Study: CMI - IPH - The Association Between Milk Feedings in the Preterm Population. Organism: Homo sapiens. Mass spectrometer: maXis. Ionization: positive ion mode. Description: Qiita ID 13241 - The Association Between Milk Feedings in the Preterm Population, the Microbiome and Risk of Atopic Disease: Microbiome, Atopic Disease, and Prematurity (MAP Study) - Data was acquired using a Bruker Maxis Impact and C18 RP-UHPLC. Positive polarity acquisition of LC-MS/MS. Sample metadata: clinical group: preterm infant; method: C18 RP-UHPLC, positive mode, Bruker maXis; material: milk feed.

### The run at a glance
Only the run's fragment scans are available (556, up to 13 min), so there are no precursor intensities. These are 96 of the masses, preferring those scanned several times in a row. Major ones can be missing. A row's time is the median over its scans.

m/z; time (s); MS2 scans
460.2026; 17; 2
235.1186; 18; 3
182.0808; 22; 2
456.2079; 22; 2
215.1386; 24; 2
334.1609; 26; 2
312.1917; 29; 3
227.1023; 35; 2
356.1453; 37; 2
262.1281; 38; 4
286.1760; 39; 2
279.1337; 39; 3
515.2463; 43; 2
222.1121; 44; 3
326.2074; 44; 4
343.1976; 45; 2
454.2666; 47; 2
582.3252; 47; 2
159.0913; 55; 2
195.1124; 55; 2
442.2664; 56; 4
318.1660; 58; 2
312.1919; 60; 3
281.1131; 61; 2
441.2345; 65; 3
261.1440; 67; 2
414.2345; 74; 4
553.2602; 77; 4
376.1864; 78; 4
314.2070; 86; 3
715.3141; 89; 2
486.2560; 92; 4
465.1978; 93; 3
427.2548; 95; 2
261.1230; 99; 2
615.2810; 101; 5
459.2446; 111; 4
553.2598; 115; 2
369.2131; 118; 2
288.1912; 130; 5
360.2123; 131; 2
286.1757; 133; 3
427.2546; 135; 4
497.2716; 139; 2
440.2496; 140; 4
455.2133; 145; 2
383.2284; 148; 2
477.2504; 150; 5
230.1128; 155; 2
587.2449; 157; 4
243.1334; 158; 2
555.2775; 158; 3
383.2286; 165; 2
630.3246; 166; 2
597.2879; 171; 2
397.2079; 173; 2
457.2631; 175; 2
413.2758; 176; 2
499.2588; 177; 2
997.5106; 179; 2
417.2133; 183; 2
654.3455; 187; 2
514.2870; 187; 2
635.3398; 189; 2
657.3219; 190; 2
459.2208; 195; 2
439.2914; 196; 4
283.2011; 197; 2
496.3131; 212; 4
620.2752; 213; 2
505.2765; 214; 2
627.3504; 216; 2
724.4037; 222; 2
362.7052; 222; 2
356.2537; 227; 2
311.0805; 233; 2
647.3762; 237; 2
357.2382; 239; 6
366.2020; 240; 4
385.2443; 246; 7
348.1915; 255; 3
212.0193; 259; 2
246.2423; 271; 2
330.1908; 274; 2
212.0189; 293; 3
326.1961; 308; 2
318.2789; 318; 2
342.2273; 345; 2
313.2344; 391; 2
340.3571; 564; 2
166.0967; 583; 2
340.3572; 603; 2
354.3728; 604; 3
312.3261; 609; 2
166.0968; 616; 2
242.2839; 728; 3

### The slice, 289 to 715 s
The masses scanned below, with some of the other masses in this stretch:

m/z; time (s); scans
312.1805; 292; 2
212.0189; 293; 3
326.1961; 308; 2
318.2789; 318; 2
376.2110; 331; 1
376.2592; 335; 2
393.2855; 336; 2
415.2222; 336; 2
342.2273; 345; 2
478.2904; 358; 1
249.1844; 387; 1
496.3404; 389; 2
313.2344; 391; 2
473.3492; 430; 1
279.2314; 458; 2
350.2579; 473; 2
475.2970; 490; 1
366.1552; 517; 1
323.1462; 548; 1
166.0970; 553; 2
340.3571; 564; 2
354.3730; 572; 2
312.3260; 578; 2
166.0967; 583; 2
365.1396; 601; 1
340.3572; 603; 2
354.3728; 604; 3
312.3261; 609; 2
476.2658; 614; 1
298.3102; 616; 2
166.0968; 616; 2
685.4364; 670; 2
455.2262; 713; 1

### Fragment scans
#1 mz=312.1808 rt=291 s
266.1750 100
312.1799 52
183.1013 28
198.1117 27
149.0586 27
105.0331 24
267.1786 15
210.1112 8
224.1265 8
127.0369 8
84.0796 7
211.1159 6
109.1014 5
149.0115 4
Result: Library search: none. Formula candidates: C16H26NO5+, score 0.91. The first would be C16H25NO5 as [M+H]+. Assuming C16H26NO5+: fragment formulas: 266.1750 C15H24NO3+, 210.1112 C11H16NO3+, 198.1117 C10H16NO3+, 183.1013 C10H15O3+, 149.0586 C9H9O2+, 109.1014 C8H13+, 105.0331 C7H5O+, 84.0796 C5H10N+. Losses from the precursor: CH2O2 to 266.1750.

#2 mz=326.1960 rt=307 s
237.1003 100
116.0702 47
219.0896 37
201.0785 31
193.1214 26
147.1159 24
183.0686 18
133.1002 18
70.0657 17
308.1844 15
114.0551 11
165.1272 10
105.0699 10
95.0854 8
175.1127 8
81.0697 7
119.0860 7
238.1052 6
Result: Likely formula C17H27NO5 ([M+H]+, ion C17H28NO5+).

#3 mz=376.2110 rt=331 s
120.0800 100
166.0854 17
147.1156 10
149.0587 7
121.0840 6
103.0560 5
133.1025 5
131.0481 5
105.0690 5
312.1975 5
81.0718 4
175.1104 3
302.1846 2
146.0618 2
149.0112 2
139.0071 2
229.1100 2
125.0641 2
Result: Best ion formula, uncertain: C21H30NO5+. The call may need more than this one scan. (p = 0.60).
Peaks: 105.0690 C8H9+ | 120.0800 C8H10N+ | 131.0481 C9H7O+ | 147.1156 C11H15+ | 149.0587 C9H9O2+ | 166.0854 C9H12NO2+
Chance of each structure for C21H29NO5 [M+H]+: CCC1C2C(CCCN3C(C4CCC(=O)O4)CCC23)OC12C=C(C)C(=O)O2 0.15 | not listed 0.85

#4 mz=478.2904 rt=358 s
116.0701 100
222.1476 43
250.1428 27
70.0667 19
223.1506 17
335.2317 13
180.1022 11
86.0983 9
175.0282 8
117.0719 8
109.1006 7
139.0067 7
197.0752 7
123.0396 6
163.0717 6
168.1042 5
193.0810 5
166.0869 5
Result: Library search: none. Formula: undetermined. Small ions: 116.0701 C5H10NO2+, 109.1006 C8H13+.

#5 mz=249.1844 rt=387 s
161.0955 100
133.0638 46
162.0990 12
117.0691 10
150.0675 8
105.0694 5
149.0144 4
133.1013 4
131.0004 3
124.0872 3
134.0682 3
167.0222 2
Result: Likely formula C16H24O2 ([M+H]+, ion C16H25O2+). (p = 0.87). Likely class: Organooxygen compounds.
Peaks: 105.0694 C8H9+ | 117.0691 C9H9+ | 133.0638 C9H9O+ | 161.0955 C11H13O+

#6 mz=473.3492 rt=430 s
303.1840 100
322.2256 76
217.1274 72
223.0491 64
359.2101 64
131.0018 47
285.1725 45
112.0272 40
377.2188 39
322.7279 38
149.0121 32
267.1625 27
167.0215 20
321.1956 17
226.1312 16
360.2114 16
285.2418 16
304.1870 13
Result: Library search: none. Formula: undetermined.

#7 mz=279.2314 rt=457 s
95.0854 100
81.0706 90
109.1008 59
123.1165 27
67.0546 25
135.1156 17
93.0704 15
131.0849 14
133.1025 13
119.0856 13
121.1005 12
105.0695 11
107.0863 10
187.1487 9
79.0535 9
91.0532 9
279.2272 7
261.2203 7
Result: Likely the lipid FA 18:3 (C18H30O2, [M+H]+). (p = 0.82).
Peaks: 67.0546 C5H7+ | 79.0535 C6H7+ | 81.0706 C6H9+ | 91.0532 C7H7+ | 93.0704 C7H9+ | 95.0854 C7H11+ | 105.0695 C8H9+ | 107.0863 C8H11+ | 109.1008 C8H13+ | 119.0856 C9H11+ | 121.1005 C9H13+ | 123.1165 C9H15+ | 131.0849 C10H11+ | 135.1156 C10H15+ | 261.2203 C18H29O+

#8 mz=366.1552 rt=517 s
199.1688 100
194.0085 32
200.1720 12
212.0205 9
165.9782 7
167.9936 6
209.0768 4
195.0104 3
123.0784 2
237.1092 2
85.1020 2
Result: Likely formula C19H27NO2S2 ([M+H]+, ion C19H28NO2S2+). (p = 0.81).
Peaks: 165.9782 C7H4NS2+ | 167.9936 C7H6NS2+ | 194.0085 C9H8NS2+ | 199.1688 C12H23O2+
Chance of each structure for C19H27NO2S2 [M+H]+: CCCCCCCCCC(=O)OCCSc1nc2ccccc2s1 (in silico) 0.22 | not listed 0.78

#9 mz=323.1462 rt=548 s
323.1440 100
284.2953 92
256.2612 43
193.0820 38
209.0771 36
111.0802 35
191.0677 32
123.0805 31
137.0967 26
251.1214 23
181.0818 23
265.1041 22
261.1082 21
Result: Best ion formula, uncertain: C15H24NaO6+. The call may need more than this one scan.

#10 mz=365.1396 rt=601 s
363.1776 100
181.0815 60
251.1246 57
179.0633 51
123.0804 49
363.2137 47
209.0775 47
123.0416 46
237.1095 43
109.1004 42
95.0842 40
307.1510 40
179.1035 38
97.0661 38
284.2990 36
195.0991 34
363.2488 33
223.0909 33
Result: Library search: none. Formula: undetermined. Small ions: 123.0804 C8H11O+, 109.1004 C8H13+.

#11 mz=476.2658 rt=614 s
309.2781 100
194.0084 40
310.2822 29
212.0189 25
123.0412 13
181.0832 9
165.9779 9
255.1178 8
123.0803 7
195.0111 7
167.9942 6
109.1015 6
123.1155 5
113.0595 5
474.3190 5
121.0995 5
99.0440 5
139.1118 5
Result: Likely formula C27H41NO2S2 ([M+H]+, ion C27H42NO2S2+). (p = 0.89).
Peaks: 99.0440 C5H7O2+ | 109.1015 C8H13+ | 113.0595 C6H9O2+ | 123.0803 C8H11O+ | 139.1118 C9H15O+ | 165.9779 C7H4NS2+ | 194.0084 C9H8NS2+ | 212.0189 C9H10NOS2+ | 309.2781 C20H37O2+
Chance of each structure for C27H41NO2S2 [M+H]+: CCCCCCCCC=CCCCCCCCC(=O)OCCSc1nc2ccccc2s1 (in silico) 0.22 | not listed 0.78

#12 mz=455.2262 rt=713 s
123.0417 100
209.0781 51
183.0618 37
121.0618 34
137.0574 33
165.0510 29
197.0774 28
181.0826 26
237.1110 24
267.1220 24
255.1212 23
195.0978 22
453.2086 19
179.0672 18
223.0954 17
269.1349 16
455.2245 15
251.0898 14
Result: Likely formula C21H36O9 ([M+Na]+, ion C21H36NaO9+). (p = 0.81).
Peaks: 121.0618 C6H10NaO+ | 123.0417 C5H8NaO2+ | 137.0574 C6H10NaO2+ | 165.0510 C7H10NaO3+ | 179.0672 C8H12NaO3+ | 181.0826 C8H14NaO3+ | 183.0618 C7H12NaO4+ | 195.0978 C9H16NaO3+ | 197.0774 C8H14NaO4+ | 209.0781 C9H14NaO4+ | 223.0954 C12H15O4+ | 237.1110 C13H17O4+ | 255.1212 C13H19O5+ | 267.1220 C14H19O5+ | 269.1349 C12H22NaO5+ | 455.2245 C21H36NaO9+ (precursor)

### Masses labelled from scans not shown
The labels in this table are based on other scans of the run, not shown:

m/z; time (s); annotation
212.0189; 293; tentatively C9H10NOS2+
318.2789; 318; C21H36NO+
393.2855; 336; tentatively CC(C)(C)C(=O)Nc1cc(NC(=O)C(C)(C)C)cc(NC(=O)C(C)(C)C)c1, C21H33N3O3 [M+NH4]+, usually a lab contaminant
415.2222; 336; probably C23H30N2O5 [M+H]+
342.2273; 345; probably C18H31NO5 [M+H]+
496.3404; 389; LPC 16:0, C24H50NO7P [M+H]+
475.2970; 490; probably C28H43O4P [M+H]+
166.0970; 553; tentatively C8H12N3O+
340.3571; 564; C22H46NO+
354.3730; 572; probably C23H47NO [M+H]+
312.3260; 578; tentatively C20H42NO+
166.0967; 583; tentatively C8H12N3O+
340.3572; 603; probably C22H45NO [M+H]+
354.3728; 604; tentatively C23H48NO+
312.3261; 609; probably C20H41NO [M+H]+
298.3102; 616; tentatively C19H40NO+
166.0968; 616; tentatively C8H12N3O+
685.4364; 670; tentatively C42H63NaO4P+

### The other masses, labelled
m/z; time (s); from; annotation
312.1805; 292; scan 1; unlabelled
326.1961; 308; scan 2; probably C17H27NO5 [M+H]+
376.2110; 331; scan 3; tentatively C21H30NO5+
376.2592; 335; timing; probably [M+H]+ of the molecule that gives 393.2855 (C21H33N3O3), usually a lab contaminant
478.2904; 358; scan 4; unlabelled
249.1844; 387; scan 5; probably C16H24O2 [M+H]+
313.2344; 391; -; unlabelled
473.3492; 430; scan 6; unlabelled
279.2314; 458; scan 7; likely FA 18:3, C18H30O2 [M+H]+
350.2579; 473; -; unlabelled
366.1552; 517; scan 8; probably C19H27NO2S2 [M+H]+
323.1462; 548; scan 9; tentatively C15H24NaO6+
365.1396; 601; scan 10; unlabelled
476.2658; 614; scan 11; probably C27H41NO2S2 [M+H]+
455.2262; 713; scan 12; probably C21H36O9 [M+Na]+

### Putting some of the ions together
- At 336 s, 2 masses probably come from one molecule, tentatively CC(C)(C)C(=O)Nc1cc(NC(=O)C(C)(C)C)cc(NC(=O)C(C)(C)C)c1 (C21H33N3O3), usually a lab contaminant: 393.2855 [M+NH4]+ and 376.2592 [M+H]+.